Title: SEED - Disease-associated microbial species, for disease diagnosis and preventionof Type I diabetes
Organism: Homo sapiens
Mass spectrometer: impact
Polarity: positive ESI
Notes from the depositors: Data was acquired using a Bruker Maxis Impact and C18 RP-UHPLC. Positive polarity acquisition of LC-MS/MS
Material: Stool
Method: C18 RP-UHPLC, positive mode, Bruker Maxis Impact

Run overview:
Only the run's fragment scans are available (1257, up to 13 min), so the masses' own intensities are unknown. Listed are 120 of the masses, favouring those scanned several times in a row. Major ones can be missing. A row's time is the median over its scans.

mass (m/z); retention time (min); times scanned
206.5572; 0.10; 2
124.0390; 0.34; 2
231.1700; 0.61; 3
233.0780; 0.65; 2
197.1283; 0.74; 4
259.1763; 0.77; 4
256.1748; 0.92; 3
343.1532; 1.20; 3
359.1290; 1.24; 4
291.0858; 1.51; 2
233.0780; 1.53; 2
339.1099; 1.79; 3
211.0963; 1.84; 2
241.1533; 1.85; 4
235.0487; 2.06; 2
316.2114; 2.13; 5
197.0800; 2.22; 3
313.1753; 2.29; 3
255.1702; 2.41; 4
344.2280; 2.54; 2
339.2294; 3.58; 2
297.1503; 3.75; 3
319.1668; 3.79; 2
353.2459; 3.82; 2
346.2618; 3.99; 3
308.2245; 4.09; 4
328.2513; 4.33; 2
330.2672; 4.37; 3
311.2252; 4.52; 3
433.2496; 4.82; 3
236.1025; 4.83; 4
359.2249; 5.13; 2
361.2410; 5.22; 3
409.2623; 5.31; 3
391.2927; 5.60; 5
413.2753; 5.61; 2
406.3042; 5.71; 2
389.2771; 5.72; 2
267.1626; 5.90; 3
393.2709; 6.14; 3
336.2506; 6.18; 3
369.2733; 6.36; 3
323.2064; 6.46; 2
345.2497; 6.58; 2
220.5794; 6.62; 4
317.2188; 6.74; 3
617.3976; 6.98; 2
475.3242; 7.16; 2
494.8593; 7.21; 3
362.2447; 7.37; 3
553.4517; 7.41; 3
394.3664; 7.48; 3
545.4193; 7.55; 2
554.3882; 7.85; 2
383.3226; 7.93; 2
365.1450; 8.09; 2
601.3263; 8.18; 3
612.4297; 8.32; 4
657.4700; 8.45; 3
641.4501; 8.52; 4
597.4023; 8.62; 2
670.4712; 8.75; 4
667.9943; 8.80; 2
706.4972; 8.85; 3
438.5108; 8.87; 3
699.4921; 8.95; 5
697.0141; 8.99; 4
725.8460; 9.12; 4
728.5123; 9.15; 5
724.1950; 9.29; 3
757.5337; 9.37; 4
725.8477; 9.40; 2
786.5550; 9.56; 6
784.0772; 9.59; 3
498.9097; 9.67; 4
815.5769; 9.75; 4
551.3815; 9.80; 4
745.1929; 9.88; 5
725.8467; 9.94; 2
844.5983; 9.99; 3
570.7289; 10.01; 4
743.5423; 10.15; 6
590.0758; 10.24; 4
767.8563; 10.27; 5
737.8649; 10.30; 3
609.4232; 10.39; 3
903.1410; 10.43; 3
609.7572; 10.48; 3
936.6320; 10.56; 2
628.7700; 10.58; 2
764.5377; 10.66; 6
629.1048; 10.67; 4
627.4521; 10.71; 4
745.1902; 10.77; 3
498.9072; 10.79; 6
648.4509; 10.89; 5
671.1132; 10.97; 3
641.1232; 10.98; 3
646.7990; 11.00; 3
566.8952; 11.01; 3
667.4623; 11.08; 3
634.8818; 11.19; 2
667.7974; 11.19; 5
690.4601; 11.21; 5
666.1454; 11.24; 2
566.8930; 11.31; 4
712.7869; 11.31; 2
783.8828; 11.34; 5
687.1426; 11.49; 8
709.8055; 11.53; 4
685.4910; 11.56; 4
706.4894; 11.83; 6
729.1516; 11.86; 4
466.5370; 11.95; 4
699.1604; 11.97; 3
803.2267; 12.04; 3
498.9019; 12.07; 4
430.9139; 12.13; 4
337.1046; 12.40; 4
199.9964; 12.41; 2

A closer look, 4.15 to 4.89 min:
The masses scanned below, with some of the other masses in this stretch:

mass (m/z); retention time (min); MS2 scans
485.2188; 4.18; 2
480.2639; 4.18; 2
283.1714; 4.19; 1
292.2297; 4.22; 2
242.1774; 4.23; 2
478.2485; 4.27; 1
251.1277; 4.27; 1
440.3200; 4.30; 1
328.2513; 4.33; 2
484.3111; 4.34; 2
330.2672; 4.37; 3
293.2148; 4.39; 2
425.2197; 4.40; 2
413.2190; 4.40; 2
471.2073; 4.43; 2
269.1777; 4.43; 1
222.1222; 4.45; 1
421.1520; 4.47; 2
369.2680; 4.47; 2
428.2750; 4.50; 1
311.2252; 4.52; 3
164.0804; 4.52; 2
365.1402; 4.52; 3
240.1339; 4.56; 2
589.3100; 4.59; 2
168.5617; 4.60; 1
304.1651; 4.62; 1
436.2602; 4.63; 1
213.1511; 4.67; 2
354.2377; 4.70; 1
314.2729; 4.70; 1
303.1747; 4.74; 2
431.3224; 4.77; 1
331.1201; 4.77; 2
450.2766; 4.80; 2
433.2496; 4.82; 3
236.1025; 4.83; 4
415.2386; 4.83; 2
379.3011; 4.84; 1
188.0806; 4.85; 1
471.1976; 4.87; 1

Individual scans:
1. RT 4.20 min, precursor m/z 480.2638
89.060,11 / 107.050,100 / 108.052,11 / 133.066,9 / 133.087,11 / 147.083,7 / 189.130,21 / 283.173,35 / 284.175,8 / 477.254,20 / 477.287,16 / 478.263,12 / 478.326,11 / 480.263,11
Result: C25H38NO8+; most likely C25H34O8 as [M+NH4]+. No structure assigned. Estimated probability 0.80.
Candidates for C25H34O8 [M+NH4]+, with the chance of each:
- 0.16 OCC1OC(Oc2ccc(CCCCC(O)CCc3ccc(O)cc3)cc2)C(O)C(O)C1O
- 0.10 OCC1OC(OC(CCCCc2ccc(O)cc2)CCc2ccc(O)cc2)C(O)C(O)C1O
- 0.74 none of these
Fragment ions:
- 89.060 C4H9O2+
- 107.050 C7H7O+
- 133.066 C9H9O+
- 133.087 C6H13O3+
- 283.173 C12H27O7+
- 480.263 precursor

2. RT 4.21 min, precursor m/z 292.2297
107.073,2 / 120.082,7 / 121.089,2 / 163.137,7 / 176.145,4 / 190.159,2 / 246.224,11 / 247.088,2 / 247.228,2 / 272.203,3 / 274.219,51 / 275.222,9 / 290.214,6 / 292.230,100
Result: C18H30NO2+; most likely C18H29NO2 as [M+H]+. No structure assigned. Estimated probability 0.97.
Fragment ions:
- 120.082 C8H10N+
- 176.145 C12H18N+
- 246.224 C17H28N+ loss of CH2O2
- 274.219 C18H28NO+ loss of H2O
- 292.230 precursor

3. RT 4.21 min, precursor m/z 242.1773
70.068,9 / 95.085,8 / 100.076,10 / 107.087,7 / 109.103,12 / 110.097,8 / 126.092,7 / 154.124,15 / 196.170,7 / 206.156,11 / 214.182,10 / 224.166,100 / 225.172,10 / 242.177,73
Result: C13H24NO3+; most likely C13H23NO3 as [M+H]+. No structure assigned. Estimated probability 0.75.
Fragment ions:
- 95.085 C7H11+
- 100.076 C5H10NO+
- 107.087 C8H11+
- 110.097 C7H12N+
- 126.092 C7H12NO+
- 154.124 C9H16NO+ loss of C4H8O2
- 196.170 C12H22NO+ loss of CH2O2
- 206.156 C13H20NO+ loss of 2 H2O
- 214.182 C12H24NO2+ loss of CO
- 224.166 C13H22NO2+ loss of H2O
- 242.177 precursor

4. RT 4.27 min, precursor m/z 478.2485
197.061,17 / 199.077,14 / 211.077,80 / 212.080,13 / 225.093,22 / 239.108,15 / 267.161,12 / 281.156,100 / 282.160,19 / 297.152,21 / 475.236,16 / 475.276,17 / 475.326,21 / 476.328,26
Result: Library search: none. Formula: undetermined.

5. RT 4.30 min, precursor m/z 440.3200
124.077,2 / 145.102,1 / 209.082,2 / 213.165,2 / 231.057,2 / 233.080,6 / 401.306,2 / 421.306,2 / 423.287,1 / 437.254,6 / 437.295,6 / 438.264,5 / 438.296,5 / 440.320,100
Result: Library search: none. Formula: undetermined.

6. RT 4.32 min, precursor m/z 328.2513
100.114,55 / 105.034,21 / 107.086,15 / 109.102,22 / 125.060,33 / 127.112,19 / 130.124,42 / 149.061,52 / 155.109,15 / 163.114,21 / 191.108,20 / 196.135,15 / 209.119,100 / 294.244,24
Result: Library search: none. Formula: undetermined. By mass alone: 109.102 C8H13+.

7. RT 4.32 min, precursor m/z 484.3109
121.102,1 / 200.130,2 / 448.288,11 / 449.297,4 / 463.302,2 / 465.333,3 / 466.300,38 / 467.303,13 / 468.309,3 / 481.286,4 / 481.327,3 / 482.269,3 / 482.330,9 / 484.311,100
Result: Ion formula C26H46NO5S+; adduct and structure open. Estimated probability 0.97.
Fragment ions:
- 200.130 C10H18NO3+
- 448.288 C26H42NO3S+ loss of 2 H2O
- 466.300 C26H44NO4S+ loss of H2O
- 484.311 precursor

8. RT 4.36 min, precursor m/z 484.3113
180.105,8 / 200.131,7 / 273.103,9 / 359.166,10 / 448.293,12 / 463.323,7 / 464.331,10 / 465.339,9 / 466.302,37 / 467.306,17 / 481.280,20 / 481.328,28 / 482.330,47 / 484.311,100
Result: Ion formula C26H46NO5S+; adduct and structure open. A better scan would help confirm this.

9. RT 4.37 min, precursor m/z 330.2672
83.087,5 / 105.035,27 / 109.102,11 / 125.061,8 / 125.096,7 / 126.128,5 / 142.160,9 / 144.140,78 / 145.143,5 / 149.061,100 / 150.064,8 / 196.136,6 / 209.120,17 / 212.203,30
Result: Tentative composition C18H36NO4+. A better scan would help confirm this. Estimated probability 0.89.
Fragment ions:
- 83.087 C6H11+
- 105.035 C7H5O+
- 109.102 C8H13+
- 125.061 C7H9O2+
- 125.096 C8H13O+
- 126.128 C8H16N+
- 142.160 C9H20N+
- 144.140 C8H18NO+
- 149.061 C9H9O2+
- 212.203 C13H26NO+

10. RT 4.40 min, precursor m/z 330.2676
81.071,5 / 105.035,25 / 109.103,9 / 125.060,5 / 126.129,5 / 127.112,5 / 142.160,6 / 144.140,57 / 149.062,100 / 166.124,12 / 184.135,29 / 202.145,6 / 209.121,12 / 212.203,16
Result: Tentative composition C18H36NO4+. Estimated probability 0.50.
Fragment ions:
- 81.071 C6H9+
- 105.035 C7H5O+
- 109.103 C8H13+
- 125.060 C7H9O2+
- 126.129 C8H16N+
- 127.112 C8H15O+
- 142.160 C9H20N+
- 144.140 C8H18NO+
- 149.062 C9H9O2+
- 166.124 C10H16NO+
- 184.135 C10H18NO2+
- 202.145 C10H20NO3+
- 212.203 C13H26NO+

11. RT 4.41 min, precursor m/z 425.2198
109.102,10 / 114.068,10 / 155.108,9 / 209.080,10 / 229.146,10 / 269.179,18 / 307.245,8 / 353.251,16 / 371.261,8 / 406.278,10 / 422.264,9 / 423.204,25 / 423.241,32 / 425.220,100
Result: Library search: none. Formula: undetermined. By mass alone: 109.102 C8H13+.

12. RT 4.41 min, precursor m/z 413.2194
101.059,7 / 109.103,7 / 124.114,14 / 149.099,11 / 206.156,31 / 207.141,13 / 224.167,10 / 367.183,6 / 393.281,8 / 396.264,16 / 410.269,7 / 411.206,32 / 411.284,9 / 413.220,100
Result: Tentative composition C19H34NaO8+. This ion alone may not settle the call. Some main peaks are unassigned, so the spectrum may be mixed.

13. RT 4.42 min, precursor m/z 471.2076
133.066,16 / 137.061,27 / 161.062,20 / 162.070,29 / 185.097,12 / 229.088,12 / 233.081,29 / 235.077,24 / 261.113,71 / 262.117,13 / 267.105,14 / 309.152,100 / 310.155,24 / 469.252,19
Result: Tentative composition C26H31O8+. A better scan would help confirm this.

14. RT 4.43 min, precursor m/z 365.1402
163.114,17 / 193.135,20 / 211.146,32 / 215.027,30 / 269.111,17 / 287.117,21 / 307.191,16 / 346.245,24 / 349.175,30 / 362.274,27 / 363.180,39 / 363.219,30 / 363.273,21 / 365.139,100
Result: Tentative composition C20H22NaO5+. This ion alone may not settle the call. Some main peaks are unassigned, so the spectrum may be mixed.

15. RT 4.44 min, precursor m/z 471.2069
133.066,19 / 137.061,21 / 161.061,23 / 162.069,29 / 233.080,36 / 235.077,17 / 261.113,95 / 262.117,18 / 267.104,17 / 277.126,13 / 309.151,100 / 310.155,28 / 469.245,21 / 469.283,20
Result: Tentative composition C26H31O8+. A better scan would help confirm this. Estimated probability 0.69.
Fragment ions:
- 133.066 C9H9O+
- 137.061 C8H9O2+
- 161.061 C10H9O2+
- 233.080 C13H13O4+
- 235.077 C16H11O2+
- 261.113 C15H17O4+
- 267.104 C17H15O3+
- 277.126 C12H21O7+
- 309.151 C20H21O3+

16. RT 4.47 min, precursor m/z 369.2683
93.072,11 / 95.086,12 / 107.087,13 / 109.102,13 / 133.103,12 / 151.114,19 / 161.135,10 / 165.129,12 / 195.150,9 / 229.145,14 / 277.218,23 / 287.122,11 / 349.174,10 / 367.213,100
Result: Tentative composition C21H37O5+. A better scan would help confirm this.

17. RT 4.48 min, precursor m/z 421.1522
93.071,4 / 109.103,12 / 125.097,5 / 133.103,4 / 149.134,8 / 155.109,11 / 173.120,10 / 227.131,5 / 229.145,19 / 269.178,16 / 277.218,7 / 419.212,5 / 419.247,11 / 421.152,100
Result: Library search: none. Formula: undetermined. By mass alone: 149.134 C11H17+, 109.103 C8H13+, 93.071 C7H9+.

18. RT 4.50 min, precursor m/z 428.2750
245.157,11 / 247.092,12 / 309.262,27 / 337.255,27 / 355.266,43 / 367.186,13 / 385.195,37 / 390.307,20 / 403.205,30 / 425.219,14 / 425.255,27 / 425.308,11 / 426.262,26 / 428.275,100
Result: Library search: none. Formula: undetermined.

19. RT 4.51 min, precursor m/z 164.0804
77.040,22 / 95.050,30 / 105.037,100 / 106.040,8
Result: Tentative composition C10H11O2+. The selected precursor is its M+1 isotope peak.

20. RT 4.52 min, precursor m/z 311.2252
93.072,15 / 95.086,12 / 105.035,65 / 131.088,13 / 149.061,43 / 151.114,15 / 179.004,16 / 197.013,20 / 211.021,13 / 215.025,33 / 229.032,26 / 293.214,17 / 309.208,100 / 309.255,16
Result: Tentative composition C18H31O4+. A better scan would help confirm this.

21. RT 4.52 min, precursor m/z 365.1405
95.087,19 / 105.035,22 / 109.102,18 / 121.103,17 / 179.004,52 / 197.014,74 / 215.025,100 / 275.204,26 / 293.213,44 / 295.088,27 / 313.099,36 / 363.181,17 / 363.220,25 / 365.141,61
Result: Tentative composition C20H22NaO5+. This ion alone may not settle the call. Some main peaks are unassigned, so the spectrum may be mixed.

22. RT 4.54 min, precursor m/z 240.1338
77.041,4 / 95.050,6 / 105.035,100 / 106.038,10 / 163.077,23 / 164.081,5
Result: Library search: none. Tentative formulas, best first: C11H18N3O3+ 0.70. If right, neutral C11H17N3O3, [M+H]+. If C11H18N3O3+: fragments: 163.077 C10H11O2+, 105.035 C7H5O+, 95.050 C6H7O+.

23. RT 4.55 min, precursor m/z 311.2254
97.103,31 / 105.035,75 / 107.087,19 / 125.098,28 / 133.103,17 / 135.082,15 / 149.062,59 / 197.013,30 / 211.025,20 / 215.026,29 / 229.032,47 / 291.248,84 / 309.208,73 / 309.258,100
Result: Tentative composition C18H31O4+. A better scan would help confirm this. Some main peaks are unassigned, so the spectrum may be mixed.

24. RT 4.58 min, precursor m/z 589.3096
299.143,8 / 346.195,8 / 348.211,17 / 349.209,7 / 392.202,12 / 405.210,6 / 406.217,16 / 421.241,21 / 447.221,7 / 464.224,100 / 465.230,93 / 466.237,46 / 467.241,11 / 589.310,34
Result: C33H41N4O6+; most likely C33H40N4O6 as [M+H]+. No structure assigned. A better scan would help confirm this. Estimated probability 0.81.
Candidates for C33H40N4O6 [M+H]+, with the chance of each:
- 0.12 CC=C1C(=CC2=NC(=Cc3[nH]c(CC4NC(=O)C(CC)=C4C)c(C)c3CCC(=O)O)C(CCC(=O)O)=C2C)NC(=O)C1C (in silico)
- 0.88 none of these
Fragment ions:
- 299.143 C22H19O+
- 348.211 C15H30N3O6+
- 392.202 C28H26NO+
- 464.224 C31H30NO3+
- 465.230 C28H33O6+

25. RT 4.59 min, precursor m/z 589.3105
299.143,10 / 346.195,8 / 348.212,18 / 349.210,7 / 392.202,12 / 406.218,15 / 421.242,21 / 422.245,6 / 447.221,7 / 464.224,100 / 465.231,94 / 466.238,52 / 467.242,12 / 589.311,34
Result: C33H41N4O6+; most likely C33H40N4O6 as [M+H]+. No structure assigned. Estimated probability 0.87. Likely class: Tetrapyrroles and derivatives.
Candidates for C33H40N4O6 [M+H]+, with the chance of each:
- 0.13 CC=C1C(=CC2=NC(=Cc3[nH]c(CC4NC(=O)C(CC)=C4C)c(C)c3CCC(=O)O)C(CCC(=O)O)=C2C)NC(=O)C1C (in silico)
- 0.87 none of these
Fragment ions:
- 299.143 C22H19O+
- 348.212 C15H30N3O6+
- 392.202 C28H26NO+
- 406.218 C29H28NO+
- 464.224 C31H30NO3+
- 465.231 C28H33O6+

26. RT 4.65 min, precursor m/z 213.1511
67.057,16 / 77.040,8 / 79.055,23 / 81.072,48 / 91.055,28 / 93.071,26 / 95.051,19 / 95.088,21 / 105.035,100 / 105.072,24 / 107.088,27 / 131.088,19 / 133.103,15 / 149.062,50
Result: Ion formula C12H21O3+; adduct and structure open. Estimated probability 0.99.
Fragment ions:
- 77.040 C6H5+
- 79.055 C6H7+
- 81.072 C6H9+
- 91.055 C7H7+
- 93.071 C7H9+
- 95.051 C6H7O+
- 105.035 C7H5O+
- 133.103 C10H13+

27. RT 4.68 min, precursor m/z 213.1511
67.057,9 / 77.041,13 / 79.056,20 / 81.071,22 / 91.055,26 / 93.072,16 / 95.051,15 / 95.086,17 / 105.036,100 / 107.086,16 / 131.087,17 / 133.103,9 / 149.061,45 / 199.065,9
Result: Ion formula C12H21O3+; adduct and structure open. Some main peaks are unassigned, so the spectrum may be mixed.

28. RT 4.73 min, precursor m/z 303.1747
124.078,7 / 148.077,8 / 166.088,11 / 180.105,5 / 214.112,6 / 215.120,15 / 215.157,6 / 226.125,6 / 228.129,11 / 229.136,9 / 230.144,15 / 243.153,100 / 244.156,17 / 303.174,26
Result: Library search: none. Tentative formulas, best first: C14H27N2O3S+ 0.43. Losses from the precursor: C2H4O2 to 243.153.

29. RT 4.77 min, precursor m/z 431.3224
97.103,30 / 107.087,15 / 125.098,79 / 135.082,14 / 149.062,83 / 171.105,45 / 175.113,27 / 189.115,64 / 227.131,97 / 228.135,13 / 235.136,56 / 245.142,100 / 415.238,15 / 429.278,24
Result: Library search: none. Formula: undetermined. By mass alone: 125.098 C8H13O+, 107.087 C8H11+, 97.103 C7H13+.

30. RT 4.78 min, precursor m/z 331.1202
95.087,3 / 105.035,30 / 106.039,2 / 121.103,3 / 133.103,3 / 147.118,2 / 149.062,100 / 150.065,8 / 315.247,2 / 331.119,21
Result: Tentative composition C18H19O6+. A better scan would help confirm this. Some main peaks are unassigned, so the spectrum may be mixed.

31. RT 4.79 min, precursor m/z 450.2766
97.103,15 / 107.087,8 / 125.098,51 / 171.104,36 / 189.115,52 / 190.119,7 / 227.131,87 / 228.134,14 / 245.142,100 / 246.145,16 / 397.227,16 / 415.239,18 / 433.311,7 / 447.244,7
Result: Ion formula C21H40NO9+; adduct and structure open. Estimated probability 1.00. Likely class: Glycerolipids.
Fragment ions:
- 107.087 C8H11+
- 125.098 C8H13O+

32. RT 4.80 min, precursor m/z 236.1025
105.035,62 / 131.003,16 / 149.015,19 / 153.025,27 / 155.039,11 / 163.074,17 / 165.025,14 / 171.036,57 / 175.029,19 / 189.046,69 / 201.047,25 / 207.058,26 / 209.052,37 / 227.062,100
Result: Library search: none. Formula: undetermined.

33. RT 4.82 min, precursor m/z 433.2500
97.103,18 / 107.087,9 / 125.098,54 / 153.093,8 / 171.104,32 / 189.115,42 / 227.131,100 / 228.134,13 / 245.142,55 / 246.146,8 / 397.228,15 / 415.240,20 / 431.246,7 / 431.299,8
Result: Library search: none. Formula: undetermined. Losses from the precursor: H2O to 415.240, 2 H2O to 397.228. By mass alone: 107.087 C8H11+, 97.103 C7H13+.

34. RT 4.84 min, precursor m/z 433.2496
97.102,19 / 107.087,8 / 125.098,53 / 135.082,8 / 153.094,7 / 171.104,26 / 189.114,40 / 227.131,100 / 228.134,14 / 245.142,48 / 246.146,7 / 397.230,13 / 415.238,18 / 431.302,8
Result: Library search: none. Tentative formulas, best first: C19H37N4O5S+ 0.09. Losses from the precursor: H2O to 415.238, 2 H2O to 397.230. By mass alone: 107.087 C8H11+, 97.102 C7H13+.

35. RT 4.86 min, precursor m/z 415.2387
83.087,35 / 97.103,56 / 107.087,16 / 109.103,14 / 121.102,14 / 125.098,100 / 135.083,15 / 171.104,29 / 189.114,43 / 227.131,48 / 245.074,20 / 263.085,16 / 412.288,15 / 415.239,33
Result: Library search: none. Formula: undetermined. By mass alone: 125.098 C8H13O+, 121.102 C9H13+, 107.087 C8H11+, 97.103 C7H13+, 83.087 C6H11+.

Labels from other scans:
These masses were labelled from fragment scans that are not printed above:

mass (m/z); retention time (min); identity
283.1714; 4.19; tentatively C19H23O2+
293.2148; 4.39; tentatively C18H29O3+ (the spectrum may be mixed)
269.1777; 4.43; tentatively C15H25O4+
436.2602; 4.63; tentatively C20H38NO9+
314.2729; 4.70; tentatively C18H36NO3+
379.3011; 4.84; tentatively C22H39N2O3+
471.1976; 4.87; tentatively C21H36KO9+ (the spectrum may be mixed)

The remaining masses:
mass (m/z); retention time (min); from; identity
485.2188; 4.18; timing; probably [M+Na]+ of the molecule that gives 480.2639 (C25H34O8)
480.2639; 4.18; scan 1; probably C25H34O8 [M+NH4]+
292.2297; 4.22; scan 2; probably C18H29NO2 [M+H]+
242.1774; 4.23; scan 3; probably C13H23NO3 [M+H]+
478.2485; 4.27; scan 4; unknown
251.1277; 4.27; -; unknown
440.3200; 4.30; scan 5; unknown
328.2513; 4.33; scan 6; unknown
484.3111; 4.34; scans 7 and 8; C26H46NO5S+
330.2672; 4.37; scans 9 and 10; tentatively C18H36NO4+
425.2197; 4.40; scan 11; unknown
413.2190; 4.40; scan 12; tentatively C19H34NaO8+ (the spectrum may be mixed)
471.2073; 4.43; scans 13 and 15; tentatively C26H31O8+
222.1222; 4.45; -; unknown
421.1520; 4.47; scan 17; unknown
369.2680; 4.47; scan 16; tentatively C21H37O5+
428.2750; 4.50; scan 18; unknown
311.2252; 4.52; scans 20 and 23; tentatively C18H31O4+
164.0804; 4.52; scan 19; perhaps an isotope peak of C10H11O2+
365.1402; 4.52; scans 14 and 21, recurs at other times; tentatively C20H22NaO5+ (the spectrum may be mixed) (perhaps background, or a peak's tail)
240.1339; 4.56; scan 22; unknown
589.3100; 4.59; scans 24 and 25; probably C33H40N4O6 [M+H]+
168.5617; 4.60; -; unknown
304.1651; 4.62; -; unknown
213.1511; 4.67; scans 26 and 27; C12H21O3+
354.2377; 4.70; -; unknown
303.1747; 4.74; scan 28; unknown
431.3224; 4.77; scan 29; unknown
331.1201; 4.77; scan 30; tentatively C18H19O6+ (the spectrum may be mixed)
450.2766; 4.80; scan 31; C21H40NO9+
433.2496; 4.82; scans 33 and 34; unknown
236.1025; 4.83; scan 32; unknown
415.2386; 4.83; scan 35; unknown
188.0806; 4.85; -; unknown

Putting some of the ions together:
- At 4.18 min, 2 masses probably come from one molecule, C25H34O8: 480.2639 [M+NH4]+ and 485.2188 [M+Na]+.